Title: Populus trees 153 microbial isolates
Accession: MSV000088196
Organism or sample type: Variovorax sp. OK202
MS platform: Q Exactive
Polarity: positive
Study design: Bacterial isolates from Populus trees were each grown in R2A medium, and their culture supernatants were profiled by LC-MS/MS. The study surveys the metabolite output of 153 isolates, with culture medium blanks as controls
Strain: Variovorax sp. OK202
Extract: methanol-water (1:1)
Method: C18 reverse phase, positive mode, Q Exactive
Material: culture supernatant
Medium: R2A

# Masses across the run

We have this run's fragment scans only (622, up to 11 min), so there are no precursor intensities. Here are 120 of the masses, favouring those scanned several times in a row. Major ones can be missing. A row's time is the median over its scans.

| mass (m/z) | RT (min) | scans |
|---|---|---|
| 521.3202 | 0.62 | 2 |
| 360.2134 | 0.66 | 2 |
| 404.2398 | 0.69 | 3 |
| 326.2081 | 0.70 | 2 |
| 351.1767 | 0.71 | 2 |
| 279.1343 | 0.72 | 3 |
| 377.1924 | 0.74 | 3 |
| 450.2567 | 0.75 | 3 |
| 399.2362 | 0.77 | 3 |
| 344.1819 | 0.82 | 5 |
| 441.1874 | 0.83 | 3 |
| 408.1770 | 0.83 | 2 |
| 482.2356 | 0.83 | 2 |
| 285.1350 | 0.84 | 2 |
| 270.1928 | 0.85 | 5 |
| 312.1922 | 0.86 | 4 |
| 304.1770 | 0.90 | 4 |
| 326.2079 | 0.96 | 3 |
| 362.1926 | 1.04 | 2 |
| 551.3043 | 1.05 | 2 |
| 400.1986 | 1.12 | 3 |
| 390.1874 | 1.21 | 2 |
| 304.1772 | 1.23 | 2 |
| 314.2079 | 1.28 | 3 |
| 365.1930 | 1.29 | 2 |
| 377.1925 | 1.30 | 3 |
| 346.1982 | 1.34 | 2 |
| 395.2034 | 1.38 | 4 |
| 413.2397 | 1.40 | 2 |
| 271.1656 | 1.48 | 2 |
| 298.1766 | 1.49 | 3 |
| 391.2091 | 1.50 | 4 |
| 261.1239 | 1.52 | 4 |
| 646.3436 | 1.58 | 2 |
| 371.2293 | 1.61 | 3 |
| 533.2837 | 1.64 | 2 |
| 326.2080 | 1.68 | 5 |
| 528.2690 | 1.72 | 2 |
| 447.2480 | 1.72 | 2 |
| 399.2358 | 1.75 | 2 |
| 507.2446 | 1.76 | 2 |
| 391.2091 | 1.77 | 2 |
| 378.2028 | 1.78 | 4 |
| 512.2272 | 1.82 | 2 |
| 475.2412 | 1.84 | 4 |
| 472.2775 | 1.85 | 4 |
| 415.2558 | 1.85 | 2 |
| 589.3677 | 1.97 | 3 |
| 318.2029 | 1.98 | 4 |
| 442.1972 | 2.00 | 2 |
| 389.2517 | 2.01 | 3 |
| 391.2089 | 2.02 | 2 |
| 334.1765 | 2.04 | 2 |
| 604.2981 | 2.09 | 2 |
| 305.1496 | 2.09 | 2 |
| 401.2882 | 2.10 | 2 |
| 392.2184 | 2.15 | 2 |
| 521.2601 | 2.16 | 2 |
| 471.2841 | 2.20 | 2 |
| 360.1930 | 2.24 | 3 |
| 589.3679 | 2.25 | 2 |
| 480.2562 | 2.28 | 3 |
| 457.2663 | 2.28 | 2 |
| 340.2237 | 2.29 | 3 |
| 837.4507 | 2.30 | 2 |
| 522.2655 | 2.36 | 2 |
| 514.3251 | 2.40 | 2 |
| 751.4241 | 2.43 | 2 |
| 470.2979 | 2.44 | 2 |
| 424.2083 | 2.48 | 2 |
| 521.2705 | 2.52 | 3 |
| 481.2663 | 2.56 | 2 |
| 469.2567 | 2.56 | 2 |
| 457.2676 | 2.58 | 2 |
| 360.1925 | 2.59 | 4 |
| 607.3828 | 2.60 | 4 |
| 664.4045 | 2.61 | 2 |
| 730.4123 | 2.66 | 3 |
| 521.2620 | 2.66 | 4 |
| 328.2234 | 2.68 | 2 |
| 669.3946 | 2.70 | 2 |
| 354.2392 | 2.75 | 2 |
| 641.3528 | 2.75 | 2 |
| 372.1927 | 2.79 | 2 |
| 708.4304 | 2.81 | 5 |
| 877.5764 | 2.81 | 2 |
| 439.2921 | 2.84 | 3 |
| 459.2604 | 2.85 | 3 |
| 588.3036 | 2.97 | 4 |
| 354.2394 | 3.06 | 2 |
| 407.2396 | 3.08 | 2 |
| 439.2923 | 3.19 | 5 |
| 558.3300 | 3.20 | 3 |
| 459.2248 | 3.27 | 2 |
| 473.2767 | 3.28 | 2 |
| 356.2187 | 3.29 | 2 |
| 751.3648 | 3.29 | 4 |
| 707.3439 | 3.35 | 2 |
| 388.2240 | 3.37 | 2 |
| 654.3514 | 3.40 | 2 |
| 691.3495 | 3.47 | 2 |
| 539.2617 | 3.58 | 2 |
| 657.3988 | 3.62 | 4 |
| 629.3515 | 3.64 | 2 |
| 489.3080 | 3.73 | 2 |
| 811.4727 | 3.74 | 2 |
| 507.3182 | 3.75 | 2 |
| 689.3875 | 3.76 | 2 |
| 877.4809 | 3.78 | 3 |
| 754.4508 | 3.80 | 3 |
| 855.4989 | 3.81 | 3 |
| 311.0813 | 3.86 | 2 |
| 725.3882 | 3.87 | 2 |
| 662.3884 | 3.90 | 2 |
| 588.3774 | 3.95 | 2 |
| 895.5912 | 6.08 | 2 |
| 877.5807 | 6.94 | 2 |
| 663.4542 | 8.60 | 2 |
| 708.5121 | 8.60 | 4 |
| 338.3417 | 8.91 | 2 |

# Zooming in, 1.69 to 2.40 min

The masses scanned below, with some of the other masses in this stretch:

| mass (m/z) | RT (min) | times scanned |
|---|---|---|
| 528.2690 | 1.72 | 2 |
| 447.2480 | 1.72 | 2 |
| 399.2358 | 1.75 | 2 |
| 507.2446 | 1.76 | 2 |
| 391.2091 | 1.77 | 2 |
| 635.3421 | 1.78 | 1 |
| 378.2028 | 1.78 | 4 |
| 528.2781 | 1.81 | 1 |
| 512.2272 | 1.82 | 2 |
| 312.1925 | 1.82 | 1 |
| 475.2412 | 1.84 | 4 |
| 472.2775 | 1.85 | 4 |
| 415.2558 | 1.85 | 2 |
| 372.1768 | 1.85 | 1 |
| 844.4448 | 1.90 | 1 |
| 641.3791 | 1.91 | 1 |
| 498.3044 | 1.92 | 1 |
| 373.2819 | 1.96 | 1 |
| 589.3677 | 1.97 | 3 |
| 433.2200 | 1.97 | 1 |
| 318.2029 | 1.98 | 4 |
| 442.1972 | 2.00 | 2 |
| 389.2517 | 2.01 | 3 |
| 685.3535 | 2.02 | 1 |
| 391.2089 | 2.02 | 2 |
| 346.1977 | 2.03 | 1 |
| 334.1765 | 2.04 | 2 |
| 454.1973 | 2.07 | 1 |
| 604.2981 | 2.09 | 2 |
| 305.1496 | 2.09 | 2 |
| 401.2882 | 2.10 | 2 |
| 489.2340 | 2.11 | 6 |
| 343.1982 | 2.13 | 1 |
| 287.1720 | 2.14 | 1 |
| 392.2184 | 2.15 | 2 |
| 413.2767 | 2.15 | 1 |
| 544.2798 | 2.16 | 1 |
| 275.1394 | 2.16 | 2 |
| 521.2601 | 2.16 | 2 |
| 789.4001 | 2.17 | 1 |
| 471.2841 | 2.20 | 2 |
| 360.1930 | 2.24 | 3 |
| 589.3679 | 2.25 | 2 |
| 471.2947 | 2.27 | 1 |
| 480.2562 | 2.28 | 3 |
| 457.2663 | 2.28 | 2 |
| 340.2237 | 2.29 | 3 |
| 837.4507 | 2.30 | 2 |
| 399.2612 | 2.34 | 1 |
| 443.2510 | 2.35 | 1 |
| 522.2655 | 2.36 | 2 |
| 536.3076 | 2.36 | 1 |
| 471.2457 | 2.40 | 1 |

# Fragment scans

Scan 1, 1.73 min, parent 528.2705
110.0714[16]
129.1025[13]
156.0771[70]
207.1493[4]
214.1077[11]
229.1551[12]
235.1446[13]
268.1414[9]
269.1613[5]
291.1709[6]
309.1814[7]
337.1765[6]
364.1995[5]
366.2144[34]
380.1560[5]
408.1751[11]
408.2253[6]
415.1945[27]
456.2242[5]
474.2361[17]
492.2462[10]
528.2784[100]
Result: Low-mass fragments fit 156.0771 C6H10N3O2+, 110.0714 C5H8N3+. Possible markers: 110.0714 (histidine immonium).

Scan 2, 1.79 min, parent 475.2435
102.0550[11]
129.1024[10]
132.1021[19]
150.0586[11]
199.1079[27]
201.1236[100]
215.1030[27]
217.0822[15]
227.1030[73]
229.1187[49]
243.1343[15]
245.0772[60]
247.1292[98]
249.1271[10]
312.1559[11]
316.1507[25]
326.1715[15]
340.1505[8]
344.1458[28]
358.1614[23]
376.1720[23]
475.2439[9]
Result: Low-mass fragments fit 132.1021 C6H14NO2+, 102.0550 C4H8NO2+.

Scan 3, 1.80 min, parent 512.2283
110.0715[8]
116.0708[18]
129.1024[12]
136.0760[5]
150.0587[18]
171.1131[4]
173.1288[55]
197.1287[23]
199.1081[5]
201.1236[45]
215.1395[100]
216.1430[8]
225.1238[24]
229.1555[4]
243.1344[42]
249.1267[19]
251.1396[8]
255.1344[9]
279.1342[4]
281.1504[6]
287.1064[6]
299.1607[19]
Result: Ion C20H38N3O10S+, likely [M+H]+ of C20H37N3O10S; structure open.
Peak assignments: m/z 110.0715 C5H8N3+; m/z 116.0708 C5H10NO2+; m/z 136.0760 C8H10NO+; m/z 150.0587 C5H12NO2S+; m/z 171.1131 C8H15N2O2+; m/z 173.1288 C8H17N2O2+; m/z 197.1287 C10H17N2O2+; m/z 199.1081 C9H15N2O3+; m/z 201.1236 C9H17N2O3+; m/z 215.1395 C10H19N2O3+; m/z 225.1238 C11H17N2O3+; m/z 229.1555 C11H21N2O3+; m/z 243.1344 C11H19N2O4+; m/z 251.1396 C13H19N2O3+; m/z 255.1344 C12H19N2O4+; m/z 279.1342 C14H19N2O4+; m/z 281.1504 C14H21N2O4+; m/z 287.1064 C12H19N2O4S+; m/z 299.1607 C14H23N2O5+

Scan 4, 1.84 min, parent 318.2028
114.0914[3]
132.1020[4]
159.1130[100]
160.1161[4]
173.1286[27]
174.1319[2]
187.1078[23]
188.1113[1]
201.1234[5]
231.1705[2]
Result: Ion C14H28N3O5+, likely [M+H]+ of C14H27N3O5; structure open.
Peak assignments: m/z 132.1020 C6H14NO2+; m/z 159.1130 C7H15N2O2+; m/z 173.1286 C8H17N2O2+; m/z 187.1078 C8H15N2O3+; m/z 201.1234 C9H17N2O3+
Structure candidates for C14H27N3O5 [M+H]+, most likely first: Ser-Val-Leu, CC(C)CC(NC(=O)C(NC(=O)C(N)CO)C(C)C)C(=O)O: 25%; Ser-Val-Ile, CCC(C)C(NC(=O)C(NC(=O)C(N)CO)C(C)C)C(=O)O: 12%; something else: 63%

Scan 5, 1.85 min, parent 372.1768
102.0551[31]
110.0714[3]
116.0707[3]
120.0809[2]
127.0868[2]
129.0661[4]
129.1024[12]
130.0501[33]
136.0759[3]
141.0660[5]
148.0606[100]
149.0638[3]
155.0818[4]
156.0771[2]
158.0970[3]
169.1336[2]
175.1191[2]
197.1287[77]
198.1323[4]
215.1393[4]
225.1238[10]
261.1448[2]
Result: Ion C16H26N3O7+, likely [M+H]+ of C16H25N3O7; structure open. Likely class: Polypeptides.
Peak assignments: m/z 102.0551 C4H8NO2+; m/z 129.0661 C5H9N2O2+; m/z 130.0501 C5H8NO3+; m/z 141.0660 C6H9N2O2+; m/z 148.0606 C5H10NO4+; m/z 155.0818 C7H11N2O2+; m/z 197.1287 C10H17N2O2+; m/z 215.1393 C10H19N2O3+; m/z 225.1238 C11H17N2O3+
Structure candidates for C16H25N3O7 [M+H]+, most likely first: CC(C)CC(NC(=O)C1CCC(=O)N1)C(=O)NC(CCC(=O)O)C(=O)O (in silico): 11%; CCC(C)C(NC(=O)C1CCC(=O)N1)C(=O)NC(CCC(=O)O)C(=O)O (in silico): 3%; something else: 86%

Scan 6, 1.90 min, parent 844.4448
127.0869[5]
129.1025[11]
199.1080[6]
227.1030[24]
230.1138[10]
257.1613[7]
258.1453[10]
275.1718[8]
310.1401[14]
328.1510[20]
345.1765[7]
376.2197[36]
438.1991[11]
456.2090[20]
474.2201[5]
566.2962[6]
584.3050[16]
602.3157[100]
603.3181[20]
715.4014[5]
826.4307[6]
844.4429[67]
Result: Best ion formula, uncertain: C36H62N9O14+.
Peak assignments: m/z 127.0869 C6H11N2O+; m/z 199.1080 C9H15N2O3+; m/z 227.1030 C10H15N2O4+; m/z 230.1138 C9H16N3O4+; m/z 257.1613 C11H21N4O3+; m/z 258.1453 C11H20N3O4+; m/z 275.1718 C11H23N4O4+; m/z 566.2962 C29H44NO10+; m/z 826.4307 C36H60N9O13+ loss of H2O; m/z 844.4429 precursor

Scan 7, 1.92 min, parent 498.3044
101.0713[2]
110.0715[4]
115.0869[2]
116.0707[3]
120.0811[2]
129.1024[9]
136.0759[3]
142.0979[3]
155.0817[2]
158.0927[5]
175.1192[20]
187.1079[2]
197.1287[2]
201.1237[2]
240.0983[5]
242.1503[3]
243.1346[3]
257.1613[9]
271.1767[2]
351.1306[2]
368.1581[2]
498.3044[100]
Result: Low-mass fragments fit 158.0927 C6H12N3O2+, 155.0817 C7H11N2O2+, 142.0979 C6H12N3O+, 136.0759 C8H10NO+, 116.0707 C5H10NO2+, 115.0869 C5H11N2O+, 110.0715 C5H8N3+, 101.0713 C4H9N2O+. Possible markers: 110.0715 (histidine immonium).

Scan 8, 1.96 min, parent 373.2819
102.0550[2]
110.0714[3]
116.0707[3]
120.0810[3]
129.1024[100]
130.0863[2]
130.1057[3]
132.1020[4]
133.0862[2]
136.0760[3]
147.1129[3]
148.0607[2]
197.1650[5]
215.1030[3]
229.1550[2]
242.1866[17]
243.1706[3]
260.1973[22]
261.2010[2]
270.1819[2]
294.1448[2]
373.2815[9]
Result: [M+H]+ of C18H36N4O4; a weak lead is Lys-Ile-Leu, CCC(C)C(NC(=O)C(N)CCCCN)C(=O)NC(CC(C)C)C(=O)O or something close to it. Likely class: Polypeptides.
Peak assignments: m/z 197.1650 C11H21N2O+; m/z 242.1866 C12H24N3O2+; m/z 260.1973 C12H26N3O3+; m/z 373.2815 precursor

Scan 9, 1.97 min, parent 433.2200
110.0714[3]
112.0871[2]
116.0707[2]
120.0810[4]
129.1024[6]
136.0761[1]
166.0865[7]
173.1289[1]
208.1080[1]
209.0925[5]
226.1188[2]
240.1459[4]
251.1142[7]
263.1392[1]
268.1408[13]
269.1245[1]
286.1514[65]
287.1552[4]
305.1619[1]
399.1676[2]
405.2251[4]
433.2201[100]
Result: Ion C20H29N6O5+, likely [M+H]+ of C20H28N6O5; structure open. Likely class: Polypeptides.
Peak assignments: m/z 166.0865 C9H12NO2+; m/z 209.0925 C10H13N2O3+; m/z 240.1459 C10H18N5O2+; m/z 251.1142 C11H15N4O3+; m/z 268.1408 C11H18N5O3+; m/z 286.1514 C11H20N5O4+; m/z 405.2251 C19H29N6O4+ loss of CO; m/z 433.2201 precursor

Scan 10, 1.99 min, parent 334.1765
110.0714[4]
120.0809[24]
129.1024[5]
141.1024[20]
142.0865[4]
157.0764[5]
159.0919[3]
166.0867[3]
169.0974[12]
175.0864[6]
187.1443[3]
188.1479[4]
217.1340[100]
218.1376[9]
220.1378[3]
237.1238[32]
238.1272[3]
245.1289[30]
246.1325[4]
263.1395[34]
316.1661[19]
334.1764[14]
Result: [M+H]+ of C17H23N3O4; a weak lead is Pro-Phe-Ala, CC(NC(=O)C(Cc1ccccc1)NC(=O)C1CCCN1)C(=O)O or something close to it. Likely class: Polypeptides.
Peak assignments: m/z 141.1024 C7H13N2O+; m/z 157.0764 C10H9N2+; m/z 169.0974 C8H13N2O2+; m/z 175.0864 C10H11N2O+; m/z 217.1340 C13H17N2O+; m/z 237.1238 C12H17N2O3+ loss of C5H7NO; m/z 245.1289 C14H17N2O2+ loss of C3H7NO2; m/z 263.1395 C14H19N2O3+ loss of C3H5NO; m/z 316.1661 C17H22N3O3+ loss of H2O; m/z 334.1764 precursor
Structure candidates for C17H23N3O4 [M+H]+, most likely first: Pro-Phe-Ala, CC(NC(=O)C(Cc1ccccc1)NC(=O)C1CCCN1)C(=O)O: 37%; something else: 63%

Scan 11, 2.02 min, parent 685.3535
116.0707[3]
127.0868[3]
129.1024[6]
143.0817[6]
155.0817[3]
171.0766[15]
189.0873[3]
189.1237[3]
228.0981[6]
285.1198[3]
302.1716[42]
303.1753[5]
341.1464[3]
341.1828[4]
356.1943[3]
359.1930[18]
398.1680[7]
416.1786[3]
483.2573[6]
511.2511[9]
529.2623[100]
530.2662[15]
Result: Low-mass fragments fit 171.0766 C7H11N2O3+, 143.0817 C6H11N2O2+.

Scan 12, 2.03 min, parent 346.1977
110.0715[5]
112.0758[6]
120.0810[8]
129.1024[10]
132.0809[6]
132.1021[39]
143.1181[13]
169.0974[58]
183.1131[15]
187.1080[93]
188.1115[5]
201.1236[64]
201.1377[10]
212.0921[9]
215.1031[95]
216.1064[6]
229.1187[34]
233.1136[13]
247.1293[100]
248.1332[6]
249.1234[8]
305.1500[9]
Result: [M+H]+ of C15H27N3O6; a weak lead is Ile-Asp-Val, CCC(C)C(N)C(=O)NC(CC(=O)O)C(=O)NC(C(=O)O)C(C)C or something close to it.
Peak assignments: m/z 110.0715 C5H8N3+; m/z 112.0758 C6H10NO+; m/z 132.0809 C9H10N+; m/z 132.1021 C6H14NO2+; m/z 143.1181 C7H15N2O+; m/z 169.0974 C8H13N2O2+; m/z 183.1131 C9H15N2O2+; m/z 187.1080 C8H15N2O3+; m/z 201.1236 C9H17N2O3+; m/z 212.0921 C10H14NO4+; m/z 215.1031 C9H15N2O4+; m/z 229.1187 C10H17N2O4+; m/z 233.1136 C9H17N2O5+; m/z 247.1293 C10H19N2O5+ loss of C5H9NO; m/z 249.1234 C13H17N2O3+

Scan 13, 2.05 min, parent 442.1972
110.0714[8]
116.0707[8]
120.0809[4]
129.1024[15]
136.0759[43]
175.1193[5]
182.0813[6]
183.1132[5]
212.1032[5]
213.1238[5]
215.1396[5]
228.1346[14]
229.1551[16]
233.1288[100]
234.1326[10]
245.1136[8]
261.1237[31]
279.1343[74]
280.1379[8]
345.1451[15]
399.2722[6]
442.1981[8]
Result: [M+H]+ of C23H27N3O6; a weak lead is Pro-Tyr-Tyr, O=C(O)C(Cc1ccc(O)cc1)NC(=O)C(Cc1ccc(O)cc1)NC(=O)C1CCCN1 or something close to it.
Peak assignments: m/z 110.0714 C5H8N3+; m/z 116.0707 C5H10NO2+; m/z 136.0759 C8H10NO+; m/z 182.0813 C9H12NO3+; m/z 183.1132 C9H15N2O2+; m/z 212.1032 C9H14N3O3+; m/z 213.1238 C10H17N2O3+; m/z 215.1396 C10H19N2O3+; m/z 228.1346 C10H18N3O3+; m/z 229.1551 C11H21N2O3+; m/z 233.1288 C13H17N2O2+; m/z 245.1136 C10H17N2O5+; m/z 261.1237 C14H17N2O3+; m/z 279.1343 C14H19N2O4+; m/z 345.1451 C18H21N2O5+ loss of C5H7NO; m/z 442.1981 precursor
Structure candidates for C23H27N3O6 [M+H]+, most likely first: Pro-Tyr-Tyr, O=C(O)C(Cc1ccc(O)cc1)NC(=O)C(Cc1ccc(O)cc1)NC(=O)C1CCCN1: 38%; something else: 62%

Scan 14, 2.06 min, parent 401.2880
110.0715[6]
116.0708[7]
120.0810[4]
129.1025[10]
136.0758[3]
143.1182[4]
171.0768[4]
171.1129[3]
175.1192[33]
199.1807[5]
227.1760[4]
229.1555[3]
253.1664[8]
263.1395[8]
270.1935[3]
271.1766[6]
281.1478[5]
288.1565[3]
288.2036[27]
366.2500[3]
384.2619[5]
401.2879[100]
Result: [M+H]+ of C18H36N6O4; probably IIR, CCC(C)C(N)C(=O)NC(C(=O)NC(CCCN=C(N)N)C(=O)O)C(C)CC or a near isomer.
Peak assignments: m/z 110.0715 C5H8N3+; m/z 116.0708 C5H10NO2+; m/z 136.0758 C8H10NO+; m/z 143.1182 C7H15N2O+; m/z 171.0768 C7H11N2O3+; m/z 171.1129 C8H15N2O2+; m/z 175.1192 C6H15N4O2+; m/z 199.1807 C11H23N2O+; m/z 227.1760 C12H23N2O2+; m/z 229.1555 C11H21N2O3+; m/z 253.1664 C12H21N4O2+; m/z 270.1935 C12H24N5O2+; m/z 271.1766 C12H23N4O3+; m/z 288.2036 C12H26N5O3+; m/z 366.2500 C18H32N5O3+ loss of H2O + NH3; m/z 384.2619 C18H34N5O4+ loss of NH3; m/z 401.2879 precursor

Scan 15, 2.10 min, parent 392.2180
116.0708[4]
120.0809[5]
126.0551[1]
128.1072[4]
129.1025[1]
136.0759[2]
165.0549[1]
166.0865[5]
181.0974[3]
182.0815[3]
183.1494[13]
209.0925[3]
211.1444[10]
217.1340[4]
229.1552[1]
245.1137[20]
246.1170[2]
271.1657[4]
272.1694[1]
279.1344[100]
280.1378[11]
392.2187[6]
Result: [M+H]+ of C20H29N3O5; a weak lead is Ile-Pro-Tyr, CCC(C)C(N)C(=O)N1CCCC1C(=O)NC(Cc1ccc(O)cc1)C(=O)O or something close to it. Likely class: Carboxylic acids and derivatives.
Peak assignments: m/z 166.0865 C9H12NO2+; m/z 183.1494 C10H19N2O+; m/z 211.1444 C11H19N2O2+; m/z 217.1340 C13H17N2O+; m/z 245.1137 C10H17N2O5+; m/z 279.1344 C14H19N2O4+; m/z 392.2187 precursor
Structure candidates for C20H29N3O5 [M+H]+, most likely first: Ile-Pro-Tyr, CCC(C)C(N)C(=O)N1CCCC1C(=O)NC(Cc1ccc(O)cc1)C(=O)O: 16%; Leu-Pro-Tyr, CC(C)CC(N)C(=O)N1CCCC1C(=O)NC(Cc1ccc(O)cc1)C(=O)O: 11%; something else: 73%

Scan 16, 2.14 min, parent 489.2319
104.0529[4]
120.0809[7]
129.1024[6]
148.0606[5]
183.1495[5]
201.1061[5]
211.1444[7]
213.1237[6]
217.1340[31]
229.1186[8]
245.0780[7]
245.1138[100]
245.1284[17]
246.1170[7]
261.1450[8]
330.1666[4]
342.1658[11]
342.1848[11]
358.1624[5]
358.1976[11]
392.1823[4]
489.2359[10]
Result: Best ion formula, uncertain: C22H34N4NaO7+. This ion alone may not settle the call.
Peak assignments: m/z 148.0606 C5H10NO4+; m/z 183.1495 C10H19N2O+; m/z 211.1444 C11H19N2O2+; m/z 213.1237 C10H17N2O3+; m/z 217.1340 C13H17N2O+; m/z 229.1186 C10H17N2O4+; m/z 245.0780 C12H14NaO4+; m/z 245.1138 C10H17N2O5+; m/z 245.1284 C14H17N2O2+; m/z 261.1450 C11H21N2O5+; m/z 342.1658 C15H24N3O6+; m/z 358.1976 C16H28N3O6+; m/z 489.2359 precursor

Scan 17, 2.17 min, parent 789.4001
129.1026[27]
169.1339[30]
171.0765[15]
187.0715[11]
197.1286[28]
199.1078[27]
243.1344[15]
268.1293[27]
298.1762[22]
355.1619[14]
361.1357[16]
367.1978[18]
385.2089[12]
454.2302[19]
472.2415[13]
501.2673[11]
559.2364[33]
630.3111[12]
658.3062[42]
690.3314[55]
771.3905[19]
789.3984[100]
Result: Best ion formula, uncertain: C33H57N8O14+.
Peak assignments: m/z 169.1339 C9H17N2O+; m/z 171.0765 C7H11N2O3+; m/z 187.0715 C7H11N2O4+; m/z 197.1286 C10H17N2O2+; m/z 199.1078 C9H15N2O3+; m/z 243.1344 C11H19N2O4+; m/z 268.1293 C12H18N3O4+; m/z 298.1762 C14H24N3O4+; m/z 472.2415 C20H34N5O8+; m/z 559.2364 C22H35N6O11+; m/z 690.3314 C28H48N7O13+ loss of C5H9NO; m/z 771.3905 C33H55N8O13+ loss of H2O; m/z 789.3984 precursor

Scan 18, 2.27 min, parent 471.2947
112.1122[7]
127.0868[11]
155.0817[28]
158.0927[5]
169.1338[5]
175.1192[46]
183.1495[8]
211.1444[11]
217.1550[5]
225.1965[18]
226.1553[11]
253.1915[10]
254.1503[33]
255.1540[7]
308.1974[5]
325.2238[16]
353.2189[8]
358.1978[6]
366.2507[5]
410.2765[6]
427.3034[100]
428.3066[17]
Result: Low-mass fragments fit 169.1338 C9H17N2O+, 155.0817 C7H11N2O2+, 127.0868 C6H11N2O+, 112.1122 C7H14N+.

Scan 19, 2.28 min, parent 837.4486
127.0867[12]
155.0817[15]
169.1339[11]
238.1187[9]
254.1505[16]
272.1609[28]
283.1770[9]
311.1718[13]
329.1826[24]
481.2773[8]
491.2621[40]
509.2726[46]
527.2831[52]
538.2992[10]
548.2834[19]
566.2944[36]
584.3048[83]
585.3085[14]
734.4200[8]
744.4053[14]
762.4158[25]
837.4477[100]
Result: Precursor loses C2H5NO2 to 762.4158. Low-mass fragments fit 169.1339 C9H17N2O+, 155.0817 C7H11N2O2+, 127.0867 C6H11N2O+.

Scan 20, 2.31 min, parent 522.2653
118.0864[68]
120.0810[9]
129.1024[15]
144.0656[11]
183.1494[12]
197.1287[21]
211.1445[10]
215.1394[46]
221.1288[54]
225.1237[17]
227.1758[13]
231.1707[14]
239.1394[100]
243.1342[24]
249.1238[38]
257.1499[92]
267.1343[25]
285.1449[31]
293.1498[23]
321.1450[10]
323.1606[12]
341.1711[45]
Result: Best ion formula, uncertain: C22H40N3O11+.
Peak assignments: m/z 118.0864 C5H12NO2+; m/z 144.0656 C6H10NO3+; m/z 183.1494 C10H19N2O+; m/z 197.1287 C10H17N2O2+; m/z 211.1445 C11H19N2O2+; m/z 215.1394 C10H19N2O3+; m/z 221.1288 C12H17N2O2+; m/z 225.1237 C11H17N2O3+; m/z 227.1758 C12H23N2O2+; m/z 231.1707 C11H23N2O3+; m/z 239.1394 C12H19N2O3+; m/z 243.1342 C11H19N2O4+; m/z 249.1238 C13H17N2O3+; m/z 257.1499 C12H21N2O4+; m/z 267.1343 C13H19N2O4+; m/z 285.1449 C13H21N2O5+; m/z 341.1711 C16H25N2O6+

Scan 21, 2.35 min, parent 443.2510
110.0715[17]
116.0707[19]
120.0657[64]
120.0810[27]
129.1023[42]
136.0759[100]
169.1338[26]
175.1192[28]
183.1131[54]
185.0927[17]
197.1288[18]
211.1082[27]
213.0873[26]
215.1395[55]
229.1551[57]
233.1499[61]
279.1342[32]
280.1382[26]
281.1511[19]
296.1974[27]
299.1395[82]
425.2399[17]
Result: Best ion formula, uncertain: C20H35N4O7+.
Peak assignments: m/z 110.0715 C5H8N3+; m/z 116.0707 C5H10NO2+; m/z 136.0759 C8H10NO+; m/z 169.1338 C9H17N2O+; m/z 175.1192 C6H15N4O2+; m/z 183.1131 C9H15N2O2+; m/z 185.0927 C8H13N2O3+; m/z 197.1288 C10H17N2O2+; m/z 211.1082 C10H15N2O3+; m/z 213.0873 C9H13N2O4+; m/z 215.1395 C10H19N2O3+; m/z 229.1551 C11H21N2O3+; m/z 233.1499 C10H21N2O4+; m/z 279.1342 C14H19N2O4+; m/z 296.1974 C15H26N3O3+; m/z 299.1395 C17H19N2O3+; m/z 425.2399 C20H33N4O6+ loss of H2O

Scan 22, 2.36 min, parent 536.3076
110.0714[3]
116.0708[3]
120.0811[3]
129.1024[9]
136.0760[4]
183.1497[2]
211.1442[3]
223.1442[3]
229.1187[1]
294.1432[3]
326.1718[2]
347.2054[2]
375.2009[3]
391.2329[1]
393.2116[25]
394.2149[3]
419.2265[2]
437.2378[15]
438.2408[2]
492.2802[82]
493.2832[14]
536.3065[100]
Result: Best ion formula, uncertain: C24H43N5NaO7+.
Peak assignments: m/z 136.0760 C8H10NO+; m/z 393.2116 C17H30N4NaO5+; m/z 437.2378 C19H34N4NaO6+ loss of C5H9NO; m/z 536.3065 precursor

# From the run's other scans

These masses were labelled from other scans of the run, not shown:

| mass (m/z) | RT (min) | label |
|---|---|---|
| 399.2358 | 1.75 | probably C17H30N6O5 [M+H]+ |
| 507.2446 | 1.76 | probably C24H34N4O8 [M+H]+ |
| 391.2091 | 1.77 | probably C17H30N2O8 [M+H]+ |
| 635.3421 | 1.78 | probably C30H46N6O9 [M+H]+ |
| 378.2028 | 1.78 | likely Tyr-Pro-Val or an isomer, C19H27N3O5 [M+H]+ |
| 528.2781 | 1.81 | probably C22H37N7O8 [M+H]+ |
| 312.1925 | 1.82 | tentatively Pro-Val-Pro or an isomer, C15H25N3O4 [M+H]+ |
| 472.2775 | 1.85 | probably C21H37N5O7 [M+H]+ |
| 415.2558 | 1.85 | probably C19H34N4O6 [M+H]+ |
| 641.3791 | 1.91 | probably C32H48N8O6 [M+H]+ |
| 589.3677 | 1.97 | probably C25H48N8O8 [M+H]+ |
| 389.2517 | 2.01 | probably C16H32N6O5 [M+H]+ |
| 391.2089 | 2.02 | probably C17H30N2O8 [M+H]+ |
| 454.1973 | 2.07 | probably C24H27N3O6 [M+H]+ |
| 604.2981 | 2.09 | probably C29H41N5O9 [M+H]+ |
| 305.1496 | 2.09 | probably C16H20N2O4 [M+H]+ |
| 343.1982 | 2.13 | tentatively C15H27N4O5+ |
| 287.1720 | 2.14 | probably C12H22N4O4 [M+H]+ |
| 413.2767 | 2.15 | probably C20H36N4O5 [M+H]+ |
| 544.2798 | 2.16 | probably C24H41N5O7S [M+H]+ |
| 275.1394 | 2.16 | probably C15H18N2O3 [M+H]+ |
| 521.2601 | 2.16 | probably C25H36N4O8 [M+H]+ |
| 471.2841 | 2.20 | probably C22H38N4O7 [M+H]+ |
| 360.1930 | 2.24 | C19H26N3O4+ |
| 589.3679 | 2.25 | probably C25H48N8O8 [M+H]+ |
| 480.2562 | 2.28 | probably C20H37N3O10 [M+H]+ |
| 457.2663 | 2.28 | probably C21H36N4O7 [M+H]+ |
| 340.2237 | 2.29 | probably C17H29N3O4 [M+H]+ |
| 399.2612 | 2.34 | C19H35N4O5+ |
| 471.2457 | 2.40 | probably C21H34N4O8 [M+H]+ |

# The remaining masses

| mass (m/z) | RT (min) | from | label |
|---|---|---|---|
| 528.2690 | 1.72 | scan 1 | unassigned |
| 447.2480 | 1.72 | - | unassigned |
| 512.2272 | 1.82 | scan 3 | probably C20H37N3O10S [M+H]+ |
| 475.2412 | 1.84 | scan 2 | unassigned |
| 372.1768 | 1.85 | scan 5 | probably C16H25N3O7 [M+H]+ |
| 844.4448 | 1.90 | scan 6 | tentatively C36H62N9O14+ |
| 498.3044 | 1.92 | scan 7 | unassigned |
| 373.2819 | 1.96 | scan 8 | tentatively Lys-Ile-Leu or an isomer, C18H36N4O4 [M+H]+ |
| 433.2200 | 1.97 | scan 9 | probably C20H28N6O5 [M+H]+ |
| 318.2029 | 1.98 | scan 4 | probably C14H27N3O5 [M+H]+ |
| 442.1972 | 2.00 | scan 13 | tentatively Pro-Tyr-Tyr or an isomer, C23H27N3O6 [M+H]+ |
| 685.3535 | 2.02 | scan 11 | unassigned |
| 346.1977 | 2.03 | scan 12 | tentatively Ile-Asp-Val or an isomer, C15H27N3O6 [M+H]+ |
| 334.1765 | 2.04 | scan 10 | tentatively Pro-Phe-Ala or an isomer, C17H23N3O4 [M+H]+ |
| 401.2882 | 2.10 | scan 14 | likely IIR or an isomer, C18H36N6O4 [M+H]+ |
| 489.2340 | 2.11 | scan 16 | tentatively C22H34N4NaO7+ |
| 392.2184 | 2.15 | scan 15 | tentatively Ile-Pro-Tyr or an isomer, C20H29N3O5 [M+H]+ |
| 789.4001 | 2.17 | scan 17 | tentatively C33H57N8O14+ |
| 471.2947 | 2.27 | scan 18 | unassigned |
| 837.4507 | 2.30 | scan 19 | unassigned |
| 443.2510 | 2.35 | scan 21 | tentatively C20H35N4O7+ |
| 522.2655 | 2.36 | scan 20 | tentatively C22H40N3O11+ |
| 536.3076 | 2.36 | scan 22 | tentatively C24H43N5NaO7+ |